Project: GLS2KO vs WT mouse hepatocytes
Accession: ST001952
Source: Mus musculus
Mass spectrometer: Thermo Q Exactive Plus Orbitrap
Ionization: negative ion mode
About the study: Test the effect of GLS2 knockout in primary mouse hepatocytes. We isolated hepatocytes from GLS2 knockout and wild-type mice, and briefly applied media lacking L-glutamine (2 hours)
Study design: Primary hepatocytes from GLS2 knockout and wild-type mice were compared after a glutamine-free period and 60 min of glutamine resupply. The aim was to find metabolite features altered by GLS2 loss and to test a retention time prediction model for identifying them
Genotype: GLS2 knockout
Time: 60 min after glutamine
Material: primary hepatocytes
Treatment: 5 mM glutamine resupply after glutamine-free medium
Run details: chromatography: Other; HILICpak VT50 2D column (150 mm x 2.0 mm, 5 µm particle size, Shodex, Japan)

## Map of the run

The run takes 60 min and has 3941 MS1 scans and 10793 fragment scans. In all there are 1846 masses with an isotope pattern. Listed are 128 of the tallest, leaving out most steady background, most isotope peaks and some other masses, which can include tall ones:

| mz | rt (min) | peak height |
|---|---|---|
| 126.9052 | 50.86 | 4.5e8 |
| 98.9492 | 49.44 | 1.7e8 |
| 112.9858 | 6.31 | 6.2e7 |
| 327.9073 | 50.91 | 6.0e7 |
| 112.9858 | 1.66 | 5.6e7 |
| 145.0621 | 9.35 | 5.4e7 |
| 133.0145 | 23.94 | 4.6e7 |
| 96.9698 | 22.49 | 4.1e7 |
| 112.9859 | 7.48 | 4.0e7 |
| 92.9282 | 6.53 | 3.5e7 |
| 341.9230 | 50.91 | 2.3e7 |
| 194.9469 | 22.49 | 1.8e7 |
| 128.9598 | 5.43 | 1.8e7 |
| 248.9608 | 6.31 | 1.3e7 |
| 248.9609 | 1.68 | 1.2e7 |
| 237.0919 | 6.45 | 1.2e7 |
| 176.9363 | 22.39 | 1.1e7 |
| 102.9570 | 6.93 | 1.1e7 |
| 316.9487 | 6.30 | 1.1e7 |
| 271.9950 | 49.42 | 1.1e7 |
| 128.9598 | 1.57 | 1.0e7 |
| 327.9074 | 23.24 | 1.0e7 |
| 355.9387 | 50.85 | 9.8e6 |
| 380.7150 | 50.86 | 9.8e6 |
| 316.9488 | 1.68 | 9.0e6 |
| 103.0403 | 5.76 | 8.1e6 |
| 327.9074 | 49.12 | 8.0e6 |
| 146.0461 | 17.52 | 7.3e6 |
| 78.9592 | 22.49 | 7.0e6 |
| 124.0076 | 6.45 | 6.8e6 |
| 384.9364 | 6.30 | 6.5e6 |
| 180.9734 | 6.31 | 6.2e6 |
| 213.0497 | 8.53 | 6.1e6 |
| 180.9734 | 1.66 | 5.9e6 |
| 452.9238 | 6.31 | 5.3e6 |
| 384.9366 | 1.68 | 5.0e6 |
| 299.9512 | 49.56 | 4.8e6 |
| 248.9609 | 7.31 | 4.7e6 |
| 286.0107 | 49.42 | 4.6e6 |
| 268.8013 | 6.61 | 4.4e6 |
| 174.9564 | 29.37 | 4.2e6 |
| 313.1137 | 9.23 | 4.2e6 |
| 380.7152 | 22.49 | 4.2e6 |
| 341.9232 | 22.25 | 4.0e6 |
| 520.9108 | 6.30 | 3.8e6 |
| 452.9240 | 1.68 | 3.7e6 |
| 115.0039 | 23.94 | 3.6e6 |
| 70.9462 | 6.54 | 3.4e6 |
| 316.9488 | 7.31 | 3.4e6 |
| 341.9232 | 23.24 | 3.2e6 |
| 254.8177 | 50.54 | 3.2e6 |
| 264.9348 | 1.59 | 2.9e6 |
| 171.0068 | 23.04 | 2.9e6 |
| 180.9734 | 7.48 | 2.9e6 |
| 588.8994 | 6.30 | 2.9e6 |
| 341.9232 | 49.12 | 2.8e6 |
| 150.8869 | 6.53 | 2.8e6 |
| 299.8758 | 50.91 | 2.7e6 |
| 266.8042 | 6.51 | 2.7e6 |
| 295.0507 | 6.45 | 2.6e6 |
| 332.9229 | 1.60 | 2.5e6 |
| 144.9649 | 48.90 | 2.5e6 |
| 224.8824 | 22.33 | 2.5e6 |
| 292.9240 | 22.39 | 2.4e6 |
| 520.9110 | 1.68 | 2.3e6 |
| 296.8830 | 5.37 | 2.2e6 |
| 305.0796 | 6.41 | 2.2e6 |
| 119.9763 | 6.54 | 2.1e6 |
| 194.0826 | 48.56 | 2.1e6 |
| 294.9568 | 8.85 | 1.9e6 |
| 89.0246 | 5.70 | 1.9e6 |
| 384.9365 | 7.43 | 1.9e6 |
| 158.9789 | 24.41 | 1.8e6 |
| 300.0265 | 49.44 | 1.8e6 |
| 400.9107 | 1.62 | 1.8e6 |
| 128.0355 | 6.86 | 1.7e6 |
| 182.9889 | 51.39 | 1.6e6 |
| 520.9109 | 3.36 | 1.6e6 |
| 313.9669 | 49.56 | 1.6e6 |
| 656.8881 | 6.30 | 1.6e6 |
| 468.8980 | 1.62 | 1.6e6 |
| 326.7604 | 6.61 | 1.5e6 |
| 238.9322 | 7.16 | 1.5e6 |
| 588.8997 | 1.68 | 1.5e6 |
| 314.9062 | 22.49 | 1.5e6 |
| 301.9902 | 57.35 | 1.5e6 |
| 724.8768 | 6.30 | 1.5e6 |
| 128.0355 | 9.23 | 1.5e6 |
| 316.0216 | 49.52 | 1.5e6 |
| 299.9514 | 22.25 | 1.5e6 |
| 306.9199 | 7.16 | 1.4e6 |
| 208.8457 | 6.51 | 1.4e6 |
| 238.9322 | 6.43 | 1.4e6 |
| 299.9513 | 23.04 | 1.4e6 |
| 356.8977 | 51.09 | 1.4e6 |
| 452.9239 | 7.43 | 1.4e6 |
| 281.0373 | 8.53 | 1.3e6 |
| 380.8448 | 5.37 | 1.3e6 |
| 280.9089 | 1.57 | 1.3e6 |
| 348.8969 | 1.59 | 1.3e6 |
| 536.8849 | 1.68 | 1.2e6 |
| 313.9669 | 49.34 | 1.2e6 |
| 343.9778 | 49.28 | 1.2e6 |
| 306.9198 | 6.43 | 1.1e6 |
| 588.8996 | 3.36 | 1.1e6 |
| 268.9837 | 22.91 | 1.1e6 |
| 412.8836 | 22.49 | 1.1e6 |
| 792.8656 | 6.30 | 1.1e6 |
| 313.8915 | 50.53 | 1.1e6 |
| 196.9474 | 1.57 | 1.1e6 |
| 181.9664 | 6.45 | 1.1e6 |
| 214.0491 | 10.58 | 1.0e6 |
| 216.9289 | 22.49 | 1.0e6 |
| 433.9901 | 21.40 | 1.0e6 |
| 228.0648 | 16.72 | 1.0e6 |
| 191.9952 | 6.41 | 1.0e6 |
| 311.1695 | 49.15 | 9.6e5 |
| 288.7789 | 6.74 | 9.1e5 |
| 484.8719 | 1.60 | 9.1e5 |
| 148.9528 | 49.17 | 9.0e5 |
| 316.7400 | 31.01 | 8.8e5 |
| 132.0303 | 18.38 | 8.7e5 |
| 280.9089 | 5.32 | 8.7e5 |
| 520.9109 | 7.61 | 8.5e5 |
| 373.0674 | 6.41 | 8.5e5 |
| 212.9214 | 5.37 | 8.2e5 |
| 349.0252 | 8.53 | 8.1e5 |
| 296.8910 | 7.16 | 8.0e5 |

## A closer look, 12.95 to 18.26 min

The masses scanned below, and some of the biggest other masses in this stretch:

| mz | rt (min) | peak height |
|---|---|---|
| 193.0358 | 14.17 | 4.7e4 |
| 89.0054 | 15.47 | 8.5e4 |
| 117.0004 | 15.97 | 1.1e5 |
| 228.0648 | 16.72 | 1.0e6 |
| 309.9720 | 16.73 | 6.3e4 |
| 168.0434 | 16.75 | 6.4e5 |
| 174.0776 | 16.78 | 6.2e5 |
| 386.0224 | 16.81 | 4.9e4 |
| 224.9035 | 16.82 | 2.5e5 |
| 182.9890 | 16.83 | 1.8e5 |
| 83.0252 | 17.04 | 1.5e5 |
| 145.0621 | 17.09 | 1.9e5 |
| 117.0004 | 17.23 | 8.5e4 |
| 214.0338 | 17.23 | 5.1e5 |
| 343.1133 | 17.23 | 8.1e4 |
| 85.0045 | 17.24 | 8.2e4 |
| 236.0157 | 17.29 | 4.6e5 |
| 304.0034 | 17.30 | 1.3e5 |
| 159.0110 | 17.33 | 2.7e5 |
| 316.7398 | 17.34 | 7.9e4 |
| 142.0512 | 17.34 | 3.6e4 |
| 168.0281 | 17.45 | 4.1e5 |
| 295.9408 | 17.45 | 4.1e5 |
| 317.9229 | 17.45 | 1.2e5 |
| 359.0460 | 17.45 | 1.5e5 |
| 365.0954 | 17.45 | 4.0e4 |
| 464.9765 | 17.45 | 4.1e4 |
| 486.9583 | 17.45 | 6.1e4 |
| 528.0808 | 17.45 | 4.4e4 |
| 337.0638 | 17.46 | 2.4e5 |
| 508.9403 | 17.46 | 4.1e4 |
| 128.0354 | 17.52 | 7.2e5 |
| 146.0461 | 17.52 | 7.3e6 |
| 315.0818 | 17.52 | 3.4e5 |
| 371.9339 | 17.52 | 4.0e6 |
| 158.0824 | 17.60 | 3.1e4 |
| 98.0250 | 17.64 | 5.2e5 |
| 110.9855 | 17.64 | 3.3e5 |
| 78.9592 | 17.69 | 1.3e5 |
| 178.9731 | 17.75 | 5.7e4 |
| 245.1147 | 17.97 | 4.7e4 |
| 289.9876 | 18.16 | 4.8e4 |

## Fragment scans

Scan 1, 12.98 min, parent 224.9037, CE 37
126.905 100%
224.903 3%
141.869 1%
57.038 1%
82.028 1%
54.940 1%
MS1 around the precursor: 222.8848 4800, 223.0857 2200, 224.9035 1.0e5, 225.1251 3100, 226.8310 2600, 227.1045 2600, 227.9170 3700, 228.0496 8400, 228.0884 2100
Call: Likely inorganic or metal-containing ion. Estimated probability 0.65.

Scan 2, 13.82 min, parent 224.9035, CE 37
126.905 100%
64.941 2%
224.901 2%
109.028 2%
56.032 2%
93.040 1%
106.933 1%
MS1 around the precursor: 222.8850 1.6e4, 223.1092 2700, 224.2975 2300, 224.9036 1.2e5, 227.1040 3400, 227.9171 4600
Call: Likely inorganic or metal-containing ion. Estimated probability 0.65.

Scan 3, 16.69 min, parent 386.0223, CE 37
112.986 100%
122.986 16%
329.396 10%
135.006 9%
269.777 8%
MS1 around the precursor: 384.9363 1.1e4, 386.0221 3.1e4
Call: Likely inorganic or metal-containing ion. Estimated probability 0.65.

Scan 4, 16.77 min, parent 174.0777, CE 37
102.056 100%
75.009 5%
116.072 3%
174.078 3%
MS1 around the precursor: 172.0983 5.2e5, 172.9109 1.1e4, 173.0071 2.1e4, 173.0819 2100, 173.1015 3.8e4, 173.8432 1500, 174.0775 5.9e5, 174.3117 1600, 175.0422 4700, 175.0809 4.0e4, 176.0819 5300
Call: Likely formula C7H13NO4 ([M-H]-, ion C7H12NO4-). Estimated probability 0.98. Likely class: Carboxylic acids and derivatives.
Peak formulas, by exact mass:
- m/z 174.078 C7H12NO4- (precursor)
- m/z 102.056 C4H8NO2-
- m/z 75.009 C2H3O3-

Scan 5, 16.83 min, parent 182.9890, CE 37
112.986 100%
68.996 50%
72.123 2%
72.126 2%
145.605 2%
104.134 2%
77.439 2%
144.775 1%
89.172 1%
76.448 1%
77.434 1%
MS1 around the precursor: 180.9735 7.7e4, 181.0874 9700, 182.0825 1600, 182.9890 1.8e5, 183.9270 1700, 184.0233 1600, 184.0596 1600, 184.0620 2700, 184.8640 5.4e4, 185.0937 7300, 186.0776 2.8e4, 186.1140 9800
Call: The ion is C3HF6O2-. Estimated probability 0.96.
Peak formulas, by exact mass:
- m/z 112.986 C2F3O2-
- m/z 68.996 CF3-

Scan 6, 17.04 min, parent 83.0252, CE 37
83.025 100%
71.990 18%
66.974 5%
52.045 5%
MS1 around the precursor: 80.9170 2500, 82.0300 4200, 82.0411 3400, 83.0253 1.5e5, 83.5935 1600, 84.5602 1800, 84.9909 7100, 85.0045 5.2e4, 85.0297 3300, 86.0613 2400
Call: The ion is C3H3N2O-.

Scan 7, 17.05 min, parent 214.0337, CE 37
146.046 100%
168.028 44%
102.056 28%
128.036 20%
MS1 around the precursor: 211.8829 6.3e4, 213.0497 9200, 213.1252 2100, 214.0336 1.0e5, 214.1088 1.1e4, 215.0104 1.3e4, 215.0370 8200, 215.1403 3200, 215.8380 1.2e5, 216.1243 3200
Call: The ion is C6H9NNaO6-. Another ion of the same compound would help confirm this. Estimated probability 0.98.
Peak formulas, by exact mass:
- m/z 168.028 C5H7NNaO4-
- m/z 146.046 C5H8NO4-
- m/z 128.036 C5H6NO3-
- m/z 102.056 C4H8NO2-

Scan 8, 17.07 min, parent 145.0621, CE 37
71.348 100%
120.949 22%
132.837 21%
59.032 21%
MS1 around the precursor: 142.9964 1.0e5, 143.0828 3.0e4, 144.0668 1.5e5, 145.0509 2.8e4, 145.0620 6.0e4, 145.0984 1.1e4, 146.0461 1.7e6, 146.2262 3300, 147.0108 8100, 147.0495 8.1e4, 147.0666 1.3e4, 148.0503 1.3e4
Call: The ion is C5H9N2O3-. Some main peaks are unassigned, so the spectrum may be mixed.

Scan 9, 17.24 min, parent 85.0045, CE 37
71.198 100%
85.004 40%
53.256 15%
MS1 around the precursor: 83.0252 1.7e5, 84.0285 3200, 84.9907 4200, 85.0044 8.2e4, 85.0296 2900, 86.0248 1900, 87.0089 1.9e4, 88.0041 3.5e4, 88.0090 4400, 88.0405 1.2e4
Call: The ion is C2HN2O2-. A better scan would help confirm this. Some main peaks are unassigned, so the spectrum may be mixed.

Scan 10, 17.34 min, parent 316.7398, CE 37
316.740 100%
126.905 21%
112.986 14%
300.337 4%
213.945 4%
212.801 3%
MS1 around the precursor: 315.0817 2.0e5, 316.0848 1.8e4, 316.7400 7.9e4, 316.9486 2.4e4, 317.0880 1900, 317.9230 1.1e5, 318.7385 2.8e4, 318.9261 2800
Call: Likely inorganic or metal-containing ion. Estimated probability 0.65.

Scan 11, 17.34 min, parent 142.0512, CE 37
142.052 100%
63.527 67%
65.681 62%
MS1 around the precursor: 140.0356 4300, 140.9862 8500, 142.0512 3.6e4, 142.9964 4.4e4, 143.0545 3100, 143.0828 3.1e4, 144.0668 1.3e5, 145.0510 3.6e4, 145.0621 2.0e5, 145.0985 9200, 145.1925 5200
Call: Tentative composition C6H8NO3-. Another ion of the same compound would help confirm this. Some main peaks are unassigned, so the spectrum may be mixed.

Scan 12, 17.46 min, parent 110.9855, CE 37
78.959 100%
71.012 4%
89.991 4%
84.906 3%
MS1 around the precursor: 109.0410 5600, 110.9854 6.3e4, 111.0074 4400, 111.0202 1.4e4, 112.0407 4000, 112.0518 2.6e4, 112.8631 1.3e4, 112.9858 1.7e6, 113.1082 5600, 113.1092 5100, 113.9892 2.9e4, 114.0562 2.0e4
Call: Likely formula CH5O4P ([M-H]-, ion CH4O4P-). Estimated probability 0.93.
Possible structures for CH5O4P [M-H]- (probability):
- Methyl dihydrogen phosphate, COP(=O)(O)O 0.48
- (Hydroxymethyl)phosphonic acid, O=P(O)(O)CO 0.19
- something else 0.33
Peak formulas, by exact mass:
- m/z 78.959 O3P-

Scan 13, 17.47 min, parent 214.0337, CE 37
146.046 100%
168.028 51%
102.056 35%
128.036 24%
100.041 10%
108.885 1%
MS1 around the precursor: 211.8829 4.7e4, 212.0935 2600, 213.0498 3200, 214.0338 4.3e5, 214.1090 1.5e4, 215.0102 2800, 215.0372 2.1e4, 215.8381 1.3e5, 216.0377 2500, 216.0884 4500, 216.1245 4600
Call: The ion is C6H9NNaO6-. Another ion of the same compound would help confirm this. Estimated probability 0.98.
Peak formulas, by exact mass:
- m/z 168.028 C5H7NNaO4-
- m/z 146.046 C5H8NO4-
- m/z 128.036 C5H6NO3-
- m/z 102.056 C4H8NO2-
- m/z 100.041 C4H6NO2-

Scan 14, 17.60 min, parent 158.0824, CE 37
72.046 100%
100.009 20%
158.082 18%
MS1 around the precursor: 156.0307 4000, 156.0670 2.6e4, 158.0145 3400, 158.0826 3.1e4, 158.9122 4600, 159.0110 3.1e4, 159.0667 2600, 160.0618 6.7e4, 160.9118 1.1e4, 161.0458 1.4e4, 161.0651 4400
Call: Likely formula C7H13NO3 ([M-H]-, ion C7H12NO3-). Estimated probability 0.81.
Peak formulas, by exact mass:
- m/z 158.082 C7H12NO3- (precursor)
- m/z 72.046 C3H6NO-

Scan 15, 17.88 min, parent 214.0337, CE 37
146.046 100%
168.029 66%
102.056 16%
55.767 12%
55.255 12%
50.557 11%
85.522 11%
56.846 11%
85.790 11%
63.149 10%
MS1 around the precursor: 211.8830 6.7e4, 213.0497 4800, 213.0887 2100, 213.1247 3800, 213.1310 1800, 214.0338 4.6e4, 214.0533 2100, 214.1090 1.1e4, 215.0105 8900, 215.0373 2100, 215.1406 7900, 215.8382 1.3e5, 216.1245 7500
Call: The ion is C6H9NNaO6-. Another ion of the same compound would help confirm this. Estimated probability 0.98.
Peak formulas, by exact mass:
- m/z 168.029 C5H7NNaO4-
- m/z 146.046 C5H8NO4-
- m/z 102.056 C4H8NO2-

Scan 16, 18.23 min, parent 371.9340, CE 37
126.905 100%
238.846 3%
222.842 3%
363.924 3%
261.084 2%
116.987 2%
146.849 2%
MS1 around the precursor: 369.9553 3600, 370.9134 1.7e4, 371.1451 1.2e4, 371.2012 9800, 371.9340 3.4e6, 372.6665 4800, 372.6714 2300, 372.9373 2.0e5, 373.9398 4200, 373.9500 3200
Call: Likely inorganic or metal-containing ion. Estimated probability 0.65.

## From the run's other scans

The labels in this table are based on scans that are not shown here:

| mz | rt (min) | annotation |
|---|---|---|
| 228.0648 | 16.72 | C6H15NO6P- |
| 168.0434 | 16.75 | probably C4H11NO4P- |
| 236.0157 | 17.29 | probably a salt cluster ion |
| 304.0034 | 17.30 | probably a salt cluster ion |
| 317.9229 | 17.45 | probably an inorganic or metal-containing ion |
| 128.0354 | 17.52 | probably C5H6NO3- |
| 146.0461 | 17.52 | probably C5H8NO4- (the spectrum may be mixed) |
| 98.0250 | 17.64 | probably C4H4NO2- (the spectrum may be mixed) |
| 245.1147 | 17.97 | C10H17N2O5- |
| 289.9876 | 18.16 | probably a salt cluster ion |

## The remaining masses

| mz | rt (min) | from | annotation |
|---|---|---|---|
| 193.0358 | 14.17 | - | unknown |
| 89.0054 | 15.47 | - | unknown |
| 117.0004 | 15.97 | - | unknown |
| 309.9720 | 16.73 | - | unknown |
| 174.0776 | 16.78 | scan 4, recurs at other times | probably C7H13NO4 [M-H]- (perhaps background, or a peak's tail) |
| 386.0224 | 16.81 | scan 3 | probably an inorganic or metal-containing ion |
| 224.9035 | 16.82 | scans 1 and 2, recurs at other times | probably an inorganic or metal-containing ion (perhaps background, or a peak's tail) |
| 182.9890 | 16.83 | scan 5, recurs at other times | C3HF6O2- (perhaps background, or a peak's tail) |
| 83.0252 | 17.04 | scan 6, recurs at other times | probably C3H3N2O- (perhaps background, or a peak's tail) |
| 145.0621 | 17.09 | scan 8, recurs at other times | probably C5H9N2O3- (the spectrum may be mixed) (perhaps background, or a peak's tail) |
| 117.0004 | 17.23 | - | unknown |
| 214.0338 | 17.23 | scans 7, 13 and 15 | probably C6H9NNaO6- |
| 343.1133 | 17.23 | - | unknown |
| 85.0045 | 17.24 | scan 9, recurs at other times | probably C2HN2O2- (the spectrum may be mixed) (perhaps background, or a peak's tail) |
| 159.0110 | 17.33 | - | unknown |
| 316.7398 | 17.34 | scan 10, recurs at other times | probably an inorganic or metal-containing ion (perhaps background, or a peak's tail) |
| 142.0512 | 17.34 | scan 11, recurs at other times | tentatively C6H8NO3- (the spectrum may be mixed) (perhaps background, or a peak's tail) |
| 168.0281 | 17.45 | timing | probably [M+Na-2H]- of the molecule that gives 146.0461 (C5H9NO4) |
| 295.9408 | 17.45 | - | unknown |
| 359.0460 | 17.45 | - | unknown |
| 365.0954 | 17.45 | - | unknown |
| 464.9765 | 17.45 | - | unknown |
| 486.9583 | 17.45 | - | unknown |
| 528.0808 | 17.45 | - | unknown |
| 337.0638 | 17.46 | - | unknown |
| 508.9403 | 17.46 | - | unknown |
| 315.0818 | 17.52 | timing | probably [2M+Na-2H]- of the molecule that gives 146.0461 (C5H9NO4) |
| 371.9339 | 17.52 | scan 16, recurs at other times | probably an inorganic or metal-containing ion (perhaps background, or a peak's tail) |
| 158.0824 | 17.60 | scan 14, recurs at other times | probably C7H13NO3 [M-H]- (perhaps background, or a peak's tail) |
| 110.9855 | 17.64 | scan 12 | probably CH5O4P [M-H]- |
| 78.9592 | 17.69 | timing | probably an in-source fragment of the molecule that gives 110.9855 (CH5O4P) |
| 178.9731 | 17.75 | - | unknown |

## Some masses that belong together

- At 17.52 min, 3 masses probably come from one molecule, C5H9NO4: 146.0461 [M-H]-, 168.0281 [M+Na-2H]- and 315.0818 [2M+Na-2H]-.
- At 17.64 min, 2 masses probably come from one molecule, CH5O4P: 110.9855 [M-H]- and 78.9592 fragment.